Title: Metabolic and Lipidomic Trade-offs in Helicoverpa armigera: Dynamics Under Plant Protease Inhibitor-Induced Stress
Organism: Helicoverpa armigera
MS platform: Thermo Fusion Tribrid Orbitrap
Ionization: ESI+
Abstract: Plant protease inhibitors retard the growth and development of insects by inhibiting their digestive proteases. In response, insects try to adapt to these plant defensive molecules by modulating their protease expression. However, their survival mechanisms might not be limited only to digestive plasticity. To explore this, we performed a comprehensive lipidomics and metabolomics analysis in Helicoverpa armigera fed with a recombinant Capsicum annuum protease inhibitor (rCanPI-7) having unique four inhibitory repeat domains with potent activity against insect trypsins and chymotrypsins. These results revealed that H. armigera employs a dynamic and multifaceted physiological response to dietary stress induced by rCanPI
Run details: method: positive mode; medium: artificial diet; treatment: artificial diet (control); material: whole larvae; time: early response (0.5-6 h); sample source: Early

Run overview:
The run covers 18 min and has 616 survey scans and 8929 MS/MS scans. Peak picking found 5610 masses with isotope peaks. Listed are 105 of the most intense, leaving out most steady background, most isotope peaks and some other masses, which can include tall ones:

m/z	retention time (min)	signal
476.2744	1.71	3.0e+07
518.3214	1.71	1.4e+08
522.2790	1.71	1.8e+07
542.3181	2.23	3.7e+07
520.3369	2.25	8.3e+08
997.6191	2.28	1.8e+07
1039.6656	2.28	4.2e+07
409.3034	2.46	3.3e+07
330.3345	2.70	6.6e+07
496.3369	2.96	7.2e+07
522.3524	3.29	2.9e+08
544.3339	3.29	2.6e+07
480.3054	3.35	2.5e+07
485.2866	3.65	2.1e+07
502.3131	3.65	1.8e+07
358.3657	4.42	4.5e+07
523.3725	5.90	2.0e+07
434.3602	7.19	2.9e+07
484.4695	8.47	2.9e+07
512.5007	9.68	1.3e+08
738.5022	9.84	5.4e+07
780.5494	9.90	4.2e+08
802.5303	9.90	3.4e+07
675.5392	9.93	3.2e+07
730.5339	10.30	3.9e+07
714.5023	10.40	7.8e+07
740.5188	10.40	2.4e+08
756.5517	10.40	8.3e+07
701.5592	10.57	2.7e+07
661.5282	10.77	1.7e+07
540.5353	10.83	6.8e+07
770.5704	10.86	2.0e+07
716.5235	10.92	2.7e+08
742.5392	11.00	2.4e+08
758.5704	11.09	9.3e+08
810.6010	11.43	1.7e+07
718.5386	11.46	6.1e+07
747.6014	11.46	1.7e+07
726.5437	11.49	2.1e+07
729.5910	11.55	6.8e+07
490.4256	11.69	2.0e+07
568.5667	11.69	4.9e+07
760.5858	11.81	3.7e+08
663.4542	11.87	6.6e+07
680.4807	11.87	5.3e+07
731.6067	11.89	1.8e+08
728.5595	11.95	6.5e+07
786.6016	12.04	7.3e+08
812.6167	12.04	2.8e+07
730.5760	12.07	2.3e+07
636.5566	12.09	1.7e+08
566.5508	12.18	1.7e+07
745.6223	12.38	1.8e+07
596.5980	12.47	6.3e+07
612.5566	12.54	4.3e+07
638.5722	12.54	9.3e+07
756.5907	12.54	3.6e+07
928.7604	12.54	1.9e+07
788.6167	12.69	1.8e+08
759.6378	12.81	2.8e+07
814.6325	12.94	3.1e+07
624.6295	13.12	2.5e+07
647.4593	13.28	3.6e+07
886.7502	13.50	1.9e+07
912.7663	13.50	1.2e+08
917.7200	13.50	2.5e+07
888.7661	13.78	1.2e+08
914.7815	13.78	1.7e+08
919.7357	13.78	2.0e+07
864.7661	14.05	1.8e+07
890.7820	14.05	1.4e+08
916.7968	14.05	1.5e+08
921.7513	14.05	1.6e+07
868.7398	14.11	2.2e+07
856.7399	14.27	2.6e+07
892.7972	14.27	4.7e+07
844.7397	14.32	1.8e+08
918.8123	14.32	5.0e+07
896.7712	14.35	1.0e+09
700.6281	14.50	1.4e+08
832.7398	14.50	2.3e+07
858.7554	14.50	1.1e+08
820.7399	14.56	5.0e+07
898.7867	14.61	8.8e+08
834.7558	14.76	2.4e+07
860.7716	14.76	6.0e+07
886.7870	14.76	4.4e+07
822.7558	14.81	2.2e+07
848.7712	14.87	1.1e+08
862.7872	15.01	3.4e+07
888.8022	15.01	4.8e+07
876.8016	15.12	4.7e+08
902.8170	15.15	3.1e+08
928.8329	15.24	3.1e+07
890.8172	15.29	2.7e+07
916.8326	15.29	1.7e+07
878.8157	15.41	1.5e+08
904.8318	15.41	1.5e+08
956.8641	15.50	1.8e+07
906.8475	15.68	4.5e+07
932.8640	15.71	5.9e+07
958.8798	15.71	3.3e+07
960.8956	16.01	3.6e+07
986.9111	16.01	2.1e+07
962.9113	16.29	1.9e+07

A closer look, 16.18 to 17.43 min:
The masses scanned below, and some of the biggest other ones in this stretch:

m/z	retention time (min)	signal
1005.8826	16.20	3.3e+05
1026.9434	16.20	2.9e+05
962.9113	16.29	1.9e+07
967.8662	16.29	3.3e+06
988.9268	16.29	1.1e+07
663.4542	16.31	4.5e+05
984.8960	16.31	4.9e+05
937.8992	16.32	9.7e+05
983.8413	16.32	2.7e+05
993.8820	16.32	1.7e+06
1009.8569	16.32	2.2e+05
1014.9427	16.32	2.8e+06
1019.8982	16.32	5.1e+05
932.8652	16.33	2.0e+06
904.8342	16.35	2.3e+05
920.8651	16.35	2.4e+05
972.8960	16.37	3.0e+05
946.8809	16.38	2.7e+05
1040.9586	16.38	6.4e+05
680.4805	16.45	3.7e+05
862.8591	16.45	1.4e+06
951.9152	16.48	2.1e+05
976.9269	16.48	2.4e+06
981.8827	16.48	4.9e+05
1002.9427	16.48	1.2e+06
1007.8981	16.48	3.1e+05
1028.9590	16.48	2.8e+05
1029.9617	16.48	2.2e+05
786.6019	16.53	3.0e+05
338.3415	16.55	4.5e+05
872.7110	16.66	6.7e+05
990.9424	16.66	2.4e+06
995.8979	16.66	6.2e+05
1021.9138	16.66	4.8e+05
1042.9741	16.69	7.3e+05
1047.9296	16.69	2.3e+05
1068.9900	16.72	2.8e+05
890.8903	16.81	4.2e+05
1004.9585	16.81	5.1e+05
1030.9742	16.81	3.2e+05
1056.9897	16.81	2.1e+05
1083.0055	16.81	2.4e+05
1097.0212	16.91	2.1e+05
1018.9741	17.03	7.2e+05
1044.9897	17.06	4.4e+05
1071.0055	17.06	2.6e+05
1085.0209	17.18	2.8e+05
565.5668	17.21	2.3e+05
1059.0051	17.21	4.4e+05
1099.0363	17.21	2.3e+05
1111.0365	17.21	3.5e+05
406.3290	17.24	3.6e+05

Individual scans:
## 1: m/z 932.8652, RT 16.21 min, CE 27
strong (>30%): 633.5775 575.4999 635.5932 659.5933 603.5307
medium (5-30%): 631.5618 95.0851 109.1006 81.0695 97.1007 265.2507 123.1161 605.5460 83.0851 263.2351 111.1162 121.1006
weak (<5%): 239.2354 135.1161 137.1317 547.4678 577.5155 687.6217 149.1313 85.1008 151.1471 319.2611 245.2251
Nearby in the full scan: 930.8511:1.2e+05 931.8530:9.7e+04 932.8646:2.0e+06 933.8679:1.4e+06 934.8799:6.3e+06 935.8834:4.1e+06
triacylglycerol; TG 56:2; C59H110O6; [M+NH4]+. Only the total of carbons and double bonds is known.
Assigned peaks:
81.0695 C6H9+
83.0851 C6H11+
95.0851 C7H11+
97.1007 C7H13+
109.1006 C8H13+
111.1162 C8H15+
121.1006 C9H13+
123.1161 C9H15+
135.1161 C10H15+
137.1317 C10H17+
239.2354 C16H31O+
263.2351 C18H31O+
265.2507 C18H33O+
547.4678 C35H63O4+
575.4999 C37H67O4+
603.5307 C39H71O4+
605.5460 C39H73O4+
631.5618 C41H75O4+
633.5775 C41H77O4+
635.5932 C41H79O4+
659.5933 C43H79O4+

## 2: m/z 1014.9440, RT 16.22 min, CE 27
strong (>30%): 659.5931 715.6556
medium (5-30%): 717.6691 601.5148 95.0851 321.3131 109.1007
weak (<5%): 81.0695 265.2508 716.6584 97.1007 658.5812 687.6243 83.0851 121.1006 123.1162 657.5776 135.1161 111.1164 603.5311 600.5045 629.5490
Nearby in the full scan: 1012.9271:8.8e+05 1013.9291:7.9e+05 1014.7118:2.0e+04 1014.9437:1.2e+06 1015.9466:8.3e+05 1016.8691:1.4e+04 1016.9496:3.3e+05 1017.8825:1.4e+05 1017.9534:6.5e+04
Lipid: TG 62:3 (C65H120O6, [M+NH4]+). Only the total of carbons and double bonds is known.
Assigned peaks:
81.0695 C6H9+
83.0851 C6H11+
95.0851 C7H11+
97.1007 C7H13+
109.1007 C8H13+
265.2508 C18H33O+
321.3131 C22H41O+
601.5148 C39H69O4+
659.5931 C43H79O4+
687.6243 C45H83O4+
715.6556 C47H87O4+
717.6691 C47H89O4+

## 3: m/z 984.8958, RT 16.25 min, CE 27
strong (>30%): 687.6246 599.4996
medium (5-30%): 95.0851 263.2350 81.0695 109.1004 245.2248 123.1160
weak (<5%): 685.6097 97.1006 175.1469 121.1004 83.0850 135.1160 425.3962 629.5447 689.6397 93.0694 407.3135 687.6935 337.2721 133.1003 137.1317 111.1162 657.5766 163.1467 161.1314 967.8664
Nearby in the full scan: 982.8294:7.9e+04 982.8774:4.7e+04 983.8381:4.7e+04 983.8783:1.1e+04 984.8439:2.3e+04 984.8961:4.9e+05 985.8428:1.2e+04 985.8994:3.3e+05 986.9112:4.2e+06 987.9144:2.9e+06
Level 3: TG 60:4 | C63H114O6 | [M+NH4]+.
Assigned peaks:
81.0695 C6H9+
95.0851 C7H11+
109.1004 C8H13+
123.1160 C9H15+
245.2248 C18H29+
263.2350 C18H31O+
599.4996 C39H67O4+
685.6097 C45H81O4+
687.6246 C45H83O4+

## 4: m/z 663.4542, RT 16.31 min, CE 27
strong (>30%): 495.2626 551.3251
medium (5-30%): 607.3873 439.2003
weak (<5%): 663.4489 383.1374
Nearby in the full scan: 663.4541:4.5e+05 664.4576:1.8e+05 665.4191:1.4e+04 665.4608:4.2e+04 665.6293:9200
C42H63O4P, seen as [M+H]+. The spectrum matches Tris(2,4-di-tert-butylphenyl)phosphate, CC(C)(C)c1ccc(OP(=O)(Oc2ccc(C(C)(C)C)cc2C(C)(C)C)Oc2ccc(C(C)(C)C)cc2C(C)(C)C)c(C(C)(C)C)c1 (MSI level 2). Isomers are not excluded.
Assigned peaks:
383.1374 C22H24O4P+
439.2003 C26H32O4P+
495.2626 C30H40O4P+
551.3251 C34H48O4P+
607.3873 C38H56O4P+ loss of C4H8
663.4489 C42H64O4P+ (precursor)

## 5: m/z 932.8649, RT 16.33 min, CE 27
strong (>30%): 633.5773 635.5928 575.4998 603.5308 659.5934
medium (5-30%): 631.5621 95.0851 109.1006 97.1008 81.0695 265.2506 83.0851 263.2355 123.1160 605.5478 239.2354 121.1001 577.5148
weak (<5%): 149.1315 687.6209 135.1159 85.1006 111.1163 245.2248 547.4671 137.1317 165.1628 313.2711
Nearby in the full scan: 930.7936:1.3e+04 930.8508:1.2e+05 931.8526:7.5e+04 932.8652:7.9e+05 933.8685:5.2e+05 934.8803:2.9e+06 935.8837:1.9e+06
Lipid: TG 56:2 (C59H110O6, [M+NH4]+).
Assigned peaks:
81.0695 C6H9+
83.0851 C6H11+
85.1006 C6H13+
95.0851 C7H11+
97.1008 C7H13+
109.1006 C8H13+
121.1001 C9H13+
123.1160 C9H15+
135.1159 C10H15+
149.1315 C11H17+
239.2354 C16H31O+
263.2355 C18H31O+
265.2506 C18H33O+
575.4998 C37H67O4+
577.5148 C37H69O4+
603.5308 C39H71O4+
605.5478 C39H73O4+
631.5621 C41H75O4+
633.5773 C41H77O4+
635.5928 C41H79O4+
659.5934 C43H79O4+
687.6209 C45H83O4+

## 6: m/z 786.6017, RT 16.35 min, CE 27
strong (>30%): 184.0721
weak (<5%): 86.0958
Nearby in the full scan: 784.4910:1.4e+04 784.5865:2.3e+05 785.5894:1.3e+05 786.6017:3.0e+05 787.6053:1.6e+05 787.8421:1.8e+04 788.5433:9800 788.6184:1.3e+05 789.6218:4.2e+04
The ion is C44H85NO8P+. Class: Glycerophospholipids.
Assigned peaks:
184.0721 C5H15NO4P+

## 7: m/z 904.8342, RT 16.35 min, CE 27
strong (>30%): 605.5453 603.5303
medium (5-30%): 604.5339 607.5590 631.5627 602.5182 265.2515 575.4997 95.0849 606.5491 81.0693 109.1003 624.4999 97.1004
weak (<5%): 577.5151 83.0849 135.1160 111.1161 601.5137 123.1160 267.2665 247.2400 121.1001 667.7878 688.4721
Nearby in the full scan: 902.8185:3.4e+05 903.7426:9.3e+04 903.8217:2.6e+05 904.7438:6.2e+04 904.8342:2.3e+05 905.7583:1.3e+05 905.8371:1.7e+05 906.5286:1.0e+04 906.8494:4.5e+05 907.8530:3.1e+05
Level 3: TG 54:2 | C57H106O6 | [M+NH4]+. Only the total of carbons and double bonds is known.
Assigned peaks:
81.0693 C6H9+
83.0849 C6H11+
95.0849 C7H11+
97.1004 C7H13+
109.1003 C8H13+
265.2515 C18H33O+
575.4997 C37H67O4+
577.5151 C37H69O4+
603.5303 C39H71O4+
605.5453 C39H73O4+
607.5590 C39H75O4+
631.5627 C41H75O4+

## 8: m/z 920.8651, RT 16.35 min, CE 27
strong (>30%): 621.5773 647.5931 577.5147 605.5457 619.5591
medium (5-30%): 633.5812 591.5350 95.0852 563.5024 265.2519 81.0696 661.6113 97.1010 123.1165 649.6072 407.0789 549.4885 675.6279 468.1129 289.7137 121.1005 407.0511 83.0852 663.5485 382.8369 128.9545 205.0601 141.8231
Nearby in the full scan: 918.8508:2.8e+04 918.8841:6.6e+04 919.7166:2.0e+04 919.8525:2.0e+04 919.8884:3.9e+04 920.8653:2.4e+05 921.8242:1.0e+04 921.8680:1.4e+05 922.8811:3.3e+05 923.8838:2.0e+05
Lipid: TG 55:1 (C58H110O6, [M+NH4]+).
Assigned peaks:
81.0696 C6H9+
83.0852 C6H11+
95.0852 C7H11+
97.1010 C7H13+
121.1005 C9H13+
123.1165 C9H15+
265.2519 C18H33O+
549.4885 C35H65O4+
563.5024 C36H67O4+
577.5147 C37H69O4+
591.5350 C38H71O4+
605.5457 C39H73O4+
619.5591 C40H75O4+
621.5773 C40H77O4+
633.5812 C41H77O4+
647.5931 C42H79O4+
649.6072 C42H81O4+
661.6113 C43H81O4+
675.6279 C44H83O4+

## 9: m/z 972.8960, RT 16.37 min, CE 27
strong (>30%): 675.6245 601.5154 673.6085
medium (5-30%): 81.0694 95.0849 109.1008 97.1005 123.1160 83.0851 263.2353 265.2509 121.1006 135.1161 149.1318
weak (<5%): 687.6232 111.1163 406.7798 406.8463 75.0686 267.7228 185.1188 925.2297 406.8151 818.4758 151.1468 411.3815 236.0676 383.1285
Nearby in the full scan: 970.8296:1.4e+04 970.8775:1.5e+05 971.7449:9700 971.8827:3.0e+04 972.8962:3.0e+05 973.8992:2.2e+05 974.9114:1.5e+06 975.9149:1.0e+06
Level 3: TG 59:3 | C62H114O6 | [M+NH4]+.
Assigned peaks:
81.0694 C6H9+
83.0851 C6H11+
95.0849 C7H11+
97.1005 C7H13+
109.1008 C8H13+
111.1163 C8H15+
121.1006 C9H13+
123.1160 C9H15+
135.1161 C10H15+
149.1318 C11H17+
263.2353 C18H31O+
265.2509 C18H33O+
601.5154 C39H69O4+
673.6085 C44H81O4+
675.6245 C44H83O4+
687.6232 C45H83O4+

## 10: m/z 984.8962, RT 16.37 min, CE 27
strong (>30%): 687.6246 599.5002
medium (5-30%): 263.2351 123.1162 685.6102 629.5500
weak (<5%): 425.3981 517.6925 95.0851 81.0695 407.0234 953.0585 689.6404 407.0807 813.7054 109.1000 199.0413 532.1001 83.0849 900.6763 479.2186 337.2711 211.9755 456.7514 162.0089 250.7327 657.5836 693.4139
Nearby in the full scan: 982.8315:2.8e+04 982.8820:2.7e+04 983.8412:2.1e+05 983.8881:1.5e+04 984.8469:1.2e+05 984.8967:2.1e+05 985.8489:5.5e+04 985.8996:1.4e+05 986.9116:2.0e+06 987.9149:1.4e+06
[M+NH4]+ of TG 60:4, C63H114O6 (rule-based lipid annotation).
Assigned peaks:
81.0695 C6H9+
95.0851 C7H11+
123.1162 C9H15+
263.2351 C18H31O+
425.3981 C27H53O3+
599.5002 C39H67O4+
629.5500 C41H73O4+
685.6102 C45H81O4+
687.6246 C45H83O4+
689.6404 C45H85O4+

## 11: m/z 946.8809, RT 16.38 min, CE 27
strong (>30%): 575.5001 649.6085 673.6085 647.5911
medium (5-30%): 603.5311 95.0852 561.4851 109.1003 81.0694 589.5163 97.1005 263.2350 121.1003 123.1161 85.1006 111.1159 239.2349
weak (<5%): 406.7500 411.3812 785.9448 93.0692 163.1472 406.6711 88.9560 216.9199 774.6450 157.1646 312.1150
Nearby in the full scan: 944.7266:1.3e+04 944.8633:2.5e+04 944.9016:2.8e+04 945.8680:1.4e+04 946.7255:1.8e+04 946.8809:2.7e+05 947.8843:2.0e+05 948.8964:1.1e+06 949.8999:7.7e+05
Lipid: TG 57:2 (C60H112O6, [M+NH4]+). Sum composition; the individual chains are not resolved.
Assigned peaks:
81.0694 C6H9+
85.1006 C6H13+
93.0692 C7H9+
95.0852 C7H11+
97.1005 C7H13+
109.1003 C8H13+
111.1159 C8H15+
121.1003 C9H13+
123.1161 C9H15+
163.1472 C12H19+
239.2349 C16H31O+
263.2350 C18H31O+
411.3812 C26H51O3+
561.4851 C36H65O4+
575.5001 C37H67O4+
589.5163 C38H69O4+
603.5311 C39H71O4+
647.5911 C42H79O4+
649.6085 C42H81O4+
673.6085 C44H81O4+

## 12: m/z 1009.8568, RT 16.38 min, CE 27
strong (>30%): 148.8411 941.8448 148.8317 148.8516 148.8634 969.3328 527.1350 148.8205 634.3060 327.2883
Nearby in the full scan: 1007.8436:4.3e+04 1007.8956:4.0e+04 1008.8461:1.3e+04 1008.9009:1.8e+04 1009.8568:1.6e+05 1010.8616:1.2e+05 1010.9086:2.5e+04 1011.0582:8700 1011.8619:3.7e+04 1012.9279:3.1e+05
Best ion formula, uncertain: C63H118KO6+. This ion alone may not settle the call. Some main peaks are unassigned, so the spectrum may be mixed.

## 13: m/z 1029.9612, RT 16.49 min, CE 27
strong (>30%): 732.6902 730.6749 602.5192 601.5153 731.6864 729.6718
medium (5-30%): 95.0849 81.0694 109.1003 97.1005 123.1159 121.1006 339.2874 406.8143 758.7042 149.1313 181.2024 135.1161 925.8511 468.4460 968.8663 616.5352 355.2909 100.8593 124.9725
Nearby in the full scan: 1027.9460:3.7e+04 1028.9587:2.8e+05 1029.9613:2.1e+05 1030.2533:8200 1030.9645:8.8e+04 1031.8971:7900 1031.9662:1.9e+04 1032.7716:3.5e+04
Best ion formula, uncertain: C66H126NO6+.

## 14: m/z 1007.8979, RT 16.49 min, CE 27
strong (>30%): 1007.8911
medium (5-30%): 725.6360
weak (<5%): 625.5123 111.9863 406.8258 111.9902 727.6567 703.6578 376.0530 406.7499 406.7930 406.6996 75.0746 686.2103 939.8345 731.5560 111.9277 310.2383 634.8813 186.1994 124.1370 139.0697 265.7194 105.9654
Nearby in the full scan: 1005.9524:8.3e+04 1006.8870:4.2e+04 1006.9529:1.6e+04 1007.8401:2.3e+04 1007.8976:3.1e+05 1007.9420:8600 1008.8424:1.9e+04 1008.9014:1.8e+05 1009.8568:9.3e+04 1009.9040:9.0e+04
The ion is C64H120NaO6+. This ion alone may not settle the call.

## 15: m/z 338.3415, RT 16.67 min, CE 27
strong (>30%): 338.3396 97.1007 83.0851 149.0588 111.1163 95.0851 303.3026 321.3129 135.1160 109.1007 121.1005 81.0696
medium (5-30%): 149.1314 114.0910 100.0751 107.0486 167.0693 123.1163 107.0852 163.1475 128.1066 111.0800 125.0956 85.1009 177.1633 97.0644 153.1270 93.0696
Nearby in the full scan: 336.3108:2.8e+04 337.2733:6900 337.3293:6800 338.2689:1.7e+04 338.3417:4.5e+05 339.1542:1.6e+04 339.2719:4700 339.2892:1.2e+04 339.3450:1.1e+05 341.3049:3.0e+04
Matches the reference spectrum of FA 22:1 amide: C22H43NO, ion [M+H]+. The chain is known only by its carbons and double bonds.
Assigned peaks:
81.0696 C6H9+
83.0851 C6H11+
85.1009 C6H13+
93.0696 C7H9+
95.0851 C7H11+
97.0644 C6H9O+
97.1007 C7H13+
100.0751 C5H10NO+
107.0852 C8H11+
109.1007 C8H13+
111.0800 C7H11O+
111.1163 C8H15+
114.0910 C6H12NO+
121.1005 C9H13+
123.1163 C9H15+
125.0956 C8H13O+
128.1066 C7H14NO+
135.1160 C10H15+
149.1314 C11H17+
153.1270 C10H17O+
163.1475 C12H19+
177.1633 C13H21+
303.3026 C22H39+ loss of H2O + NH3
321.3129 C22H41O+ loss of NH3
338.3396 C22H44NO+ (precursor)

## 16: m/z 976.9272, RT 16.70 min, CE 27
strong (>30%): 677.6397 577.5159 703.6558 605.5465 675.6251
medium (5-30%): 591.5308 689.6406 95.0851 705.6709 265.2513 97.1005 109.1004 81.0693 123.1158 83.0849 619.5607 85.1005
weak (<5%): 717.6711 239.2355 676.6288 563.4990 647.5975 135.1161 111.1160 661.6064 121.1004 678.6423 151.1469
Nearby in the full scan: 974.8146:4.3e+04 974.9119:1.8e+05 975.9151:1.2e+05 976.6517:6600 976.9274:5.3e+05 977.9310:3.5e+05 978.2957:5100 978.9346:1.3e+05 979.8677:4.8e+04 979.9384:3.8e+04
Level 3: TG 59:1 | C62H118O6 | [M+NH4]+. Only the total of carbons and double bonds is known.
Assigned peaks:
81.0693 C6H9+
83.0849 C6H11+
85.1005 C6H13+
95.0851 C7H11+
97.1005 C7H13+
109.1004 C8H13+
111.1160 C8H15+
123.1158 C9H15+
135.1161 C10H15+
239.2355 C16H31O+
265.2513 C18H33O+
563.4990 C36H67O4+
577.5159 C37H69O4+
591.5308 C38H71O4+
605.5465 C39H73O4+
619.5607 C40H75O4+
647.5975 C42H79O4+
675.6251 C44H83O4+
677.6397 C44H85O4+
689.6406 C45H85O4+
703.6558 C46H87O4+
705.6709 C46H89O4+
717.6711 C47H89O4+

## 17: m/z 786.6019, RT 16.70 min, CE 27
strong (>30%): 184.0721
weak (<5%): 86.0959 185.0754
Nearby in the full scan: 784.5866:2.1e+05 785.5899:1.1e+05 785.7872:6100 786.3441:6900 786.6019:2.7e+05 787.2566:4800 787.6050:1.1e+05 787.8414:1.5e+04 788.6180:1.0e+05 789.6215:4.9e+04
The ion is C44H85NO8P+.
Assigned peaks:
184.0721 C5H15NO4P+

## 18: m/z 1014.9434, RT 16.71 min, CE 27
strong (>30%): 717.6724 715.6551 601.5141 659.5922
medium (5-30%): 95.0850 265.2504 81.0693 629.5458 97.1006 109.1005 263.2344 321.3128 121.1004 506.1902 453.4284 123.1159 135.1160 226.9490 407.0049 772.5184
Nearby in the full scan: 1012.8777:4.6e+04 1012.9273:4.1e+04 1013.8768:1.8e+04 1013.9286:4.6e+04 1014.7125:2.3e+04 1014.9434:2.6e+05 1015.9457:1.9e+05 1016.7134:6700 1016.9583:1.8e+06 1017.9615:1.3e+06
Lipid: TG 62:3 (C65H120O6, [M+NH4]+). Sum composition; the individual chains are not resolved.
Assigned peaks:
81.0693 C6H9+
95.0850 C7H11+
97.1006 C7H13+
109.1005 C8H13+
121.1004 C9H13+
123.1159 C9H15+
135.1160 C10H15+
263.2344 C18H31O+
265.2504 C18H33O+
321.3128 C22H41O+
453.4284 C29H57O3+
601.5141 C39H69O4+
629.5458 C41H73O4+
659.5922 C43H79O4+
715.6551 C47H87O4+
717.6724 C47H89O4+

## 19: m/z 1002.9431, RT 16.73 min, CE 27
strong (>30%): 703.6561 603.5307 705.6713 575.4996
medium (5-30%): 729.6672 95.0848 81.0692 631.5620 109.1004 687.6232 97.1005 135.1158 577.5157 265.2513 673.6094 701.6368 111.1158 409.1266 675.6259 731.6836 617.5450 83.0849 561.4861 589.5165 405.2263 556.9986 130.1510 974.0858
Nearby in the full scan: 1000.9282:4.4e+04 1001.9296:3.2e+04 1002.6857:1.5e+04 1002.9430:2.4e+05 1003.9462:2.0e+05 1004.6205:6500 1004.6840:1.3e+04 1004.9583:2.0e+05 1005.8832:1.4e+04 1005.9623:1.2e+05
[M+NH4]+ of TG 61:2, C64H120O6 (rule-based lipid annotation).
Assigned peaks:
81.0692 C6H9+
83.0849 C6H11+
95.0848 C7H11+
97.1005 C7H13+
109.1004 C8H13+
111.1158 C8H15+
135.1158 C10H15+
265.2513 C18H33O+
561.4861 C36H65O4+
575.4996 C37H67O4+
577.5157 C37H69O4+
589.5165 C38H69O4+
603.5307 C39H71O4+
617.5450 C40H73O4+
631.5620 C41H75O4+
673.6094 C44H81O4+
675.6259 C44H83O4+
687.6232 C45H83O4+
701.6368 C46H85O4+
703.6561 C46H87O4+
705.6713 C46H89O4+
729.6672 C48H89O4+
731.6836 C48H91O4+

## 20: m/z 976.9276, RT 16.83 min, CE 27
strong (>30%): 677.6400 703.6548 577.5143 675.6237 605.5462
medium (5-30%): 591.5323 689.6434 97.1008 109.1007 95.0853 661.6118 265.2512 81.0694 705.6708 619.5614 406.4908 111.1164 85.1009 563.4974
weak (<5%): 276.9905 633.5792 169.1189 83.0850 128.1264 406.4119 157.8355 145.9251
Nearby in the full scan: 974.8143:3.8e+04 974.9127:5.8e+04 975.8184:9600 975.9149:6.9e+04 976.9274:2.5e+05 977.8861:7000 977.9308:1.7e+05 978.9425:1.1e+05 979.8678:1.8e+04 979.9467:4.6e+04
[M+NH4]+ of TG 59:1, C62H118O6 (rule-based lipid annotation). Sum composition; the individual chains are not resolved.
Assigned peaks:
81.0694 C6H9+
83.0850 C6H11+
85.1009 C6H13+
95.0853 C7H11+
97.1008 C7H13+
109.1007 C8H13+
111.1164 C8H15+
265.2512 C18H33O+
563.4974 C36H67O4+
577.5143 C37H69O4+
591.5323 C38H71O4+
605.5462 C39H73O4+
619.5614 C40H75O4+
633.5792 C41H77O4+
661.6118 C43H81O4+
675.6237 C44H83O4+
677.6400 C44H85O4+
689.6434 C45H85O4+
703.6548 C46H87O4+
705.6708 C46H89O4+

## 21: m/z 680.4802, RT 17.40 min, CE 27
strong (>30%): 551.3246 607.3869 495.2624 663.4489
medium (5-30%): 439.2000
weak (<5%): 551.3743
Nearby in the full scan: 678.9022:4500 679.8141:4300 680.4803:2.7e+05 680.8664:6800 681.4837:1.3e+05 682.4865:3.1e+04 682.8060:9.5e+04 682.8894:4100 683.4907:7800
[M+NH4]+ of C42H63O4P; probably Tris(2,4-di-tert-butylphenyl)phosphate, CC(C)(C)c1ccc(OP(=O)(Oc2ccc(C(C)(C)C)cc2C(C)(C)C)Oc2ccc(C(C)(C)C)cc2C(C)(C)C)c(C(C)(C)C)c1 or a near isomer.
Assigned peaks:
439.2000 C26H32O4P+
495.2624 C30H40O4P+
551.3246 C34H48O4P+
607.3869 C38H56O4P+ loss of C4H11N
663.4489 C42H64O4P+ loss of NH3
Ranked candidates for C42H63O4P [M+NH4]+:
Tris(2,4-di-tert-butylphenyl)phosphate, CC(C)(C)c1ccc(OP(=O)(Oc2ccc(C(C)(C)C)cc2C(C)(C)C)Oc2ccc(C(C)(C)C)cc2C(C)(C)C)c(C(C)(C)C)c1: 0.41
tris(3,5-ditert-butylphenyl) phosphate, CC(C)(C)c1cc(OP(=O)(Oc2cc(C(C)(C)C)cc(C(C)(C)C)c2)Oc2cc(C(C)(C)C)cc(C(C)(C)C)c2)cc(C(C)(C)C)c1: 0.04
none of these: 0.55

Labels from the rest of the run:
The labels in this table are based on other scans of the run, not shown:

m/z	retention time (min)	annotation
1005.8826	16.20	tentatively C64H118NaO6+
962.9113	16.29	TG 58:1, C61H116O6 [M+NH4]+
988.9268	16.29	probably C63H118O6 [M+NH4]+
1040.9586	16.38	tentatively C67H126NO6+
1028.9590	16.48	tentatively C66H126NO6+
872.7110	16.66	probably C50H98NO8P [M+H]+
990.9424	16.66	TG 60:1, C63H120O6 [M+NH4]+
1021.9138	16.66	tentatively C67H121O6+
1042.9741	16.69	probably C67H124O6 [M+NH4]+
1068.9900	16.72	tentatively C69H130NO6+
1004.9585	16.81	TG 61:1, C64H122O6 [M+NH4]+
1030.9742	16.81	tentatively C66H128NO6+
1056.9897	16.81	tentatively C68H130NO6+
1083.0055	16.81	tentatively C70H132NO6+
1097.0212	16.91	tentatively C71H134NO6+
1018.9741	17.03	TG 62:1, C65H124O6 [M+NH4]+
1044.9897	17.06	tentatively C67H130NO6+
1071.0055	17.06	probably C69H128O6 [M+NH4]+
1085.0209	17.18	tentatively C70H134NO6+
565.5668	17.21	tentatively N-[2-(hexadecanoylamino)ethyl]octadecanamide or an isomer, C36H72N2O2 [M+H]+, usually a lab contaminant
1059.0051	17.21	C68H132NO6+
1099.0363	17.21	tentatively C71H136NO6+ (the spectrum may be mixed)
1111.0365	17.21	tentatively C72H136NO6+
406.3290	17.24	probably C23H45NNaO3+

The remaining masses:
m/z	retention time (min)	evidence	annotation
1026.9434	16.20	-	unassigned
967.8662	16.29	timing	probably [M+Na]+ of the molecule that gives 962.9113 (TG 58:1)
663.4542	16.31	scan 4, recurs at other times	putatively Tris(2,4-di-tert-butylphenyl)phosphate, C42H63O4P [M+H]+, usually a lab contaminant (perhaps background, or a peak's tail)
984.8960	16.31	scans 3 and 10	TG 60:4, C63H114O6 [M+NH4]+
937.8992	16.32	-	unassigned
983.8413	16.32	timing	probably [M+K]+ of the molecule that gives 962.9113 (TG 58:1)
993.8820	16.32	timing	probably [M+Na]+ of the molecule that gives 988.9268 (C63H118O6)
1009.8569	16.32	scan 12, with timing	probably [M+K]+ of the molecule that gives 988.9268 (C63H118O6)
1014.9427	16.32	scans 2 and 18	TG 62:3, C65H120O6 [M+NH4]+
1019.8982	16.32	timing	probably [M+Na]+ of the molecule that gives 1014.9427 (TG 62:3)
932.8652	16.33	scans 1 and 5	TG 56:2, C59H110O6 [M+NH4]+
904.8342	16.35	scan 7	TG 54:2, C57H106O6 [M+NH4]+
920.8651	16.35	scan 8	TG 55:1, C58H110O6 [M+NH4]+
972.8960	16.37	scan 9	TG 59:3, C62H114O6 [M+NH4]+
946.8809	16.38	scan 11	TG 57:2, C60H112O6 [M+NH4]+
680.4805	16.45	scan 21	likely Tris(2,4-di-tert-butylphenyl)phosphate or an isomer, C42H63O4P [M+NH4]+, usually a lab contaminant
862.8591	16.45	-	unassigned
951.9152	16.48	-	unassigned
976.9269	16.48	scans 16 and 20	TG 59:1, C62H118O6 [M+NH4]+
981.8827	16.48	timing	probably [M+Na]+ of the molecule that gives 976.9269 (TG 59:1)
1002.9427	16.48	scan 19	TG 61:2, C64H120O6 [M+NH4]+
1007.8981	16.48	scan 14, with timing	probably [M+Na]+ of the molecule that gives 1002.9427 (TG 61:2)
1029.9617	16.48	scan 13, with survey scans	probably an isotope peak of 1028.9590
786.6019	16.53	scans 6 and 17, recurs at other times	C44H85NO8P+ (perhaps background, or a peak's tail)
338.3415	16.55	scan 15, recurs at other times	putatively FA 22:1 amide, C22H43NO [M+H]+, usually a lab contaminant (perhaps background, or a peak's tail)
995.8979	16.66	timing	probably [M+Na]+ of the molecule that gives 990.9424 (TG 60:1)
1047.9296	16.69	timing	probably [M+Na]+ of the molecule that gives 1042.9741 (C67H124O6)
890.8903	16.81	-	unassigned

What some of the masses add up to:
- At 16.29 min, 3 masses probably come from one molecule, TG 58:1 (C61H116O6): 962.9113 [M+NH4]+, 967.8662 [M+Na]+ and 983.8413 [M+K]+.
- At 16.29 min, 3 masses probably come from one molecule, C63H118O6: 988.9268 [M+NH4]+, 993.8820 [M+Na]+ and 1009.8569 [M+K]+.
- At 16.32 min, 2 masses probably come from one molecule, TG 62:3 (C65H120O6): 1014.9427 [M+NH4]+ and 1019.8982 [M+Na]+.
- At 16.48 min, 2 masses probably come from one molecule, TG 59:1 (C62H118O6): 976.9269 [M+NH4]+ and 981.8827 [M+Na]+.
- At 16.48 min, 2 masses probably come from one molecule, TG 61:2 (C64H120O6): 1002.9427 [M+NH4]+ and 1007.8981 [M+Na]+.
- At 16.66 min, 2 masses probably come from one molecule, TG 60:1 (C63H120O6): 990.9424 [M+NH4]+ and 995.8979 [M+Na]+.
- At 16.69 min, 2 masses probably come from one molecule, C67H124O6: 1042.9741 [M+NH4]+ and 1047.9296 [M+Na]+.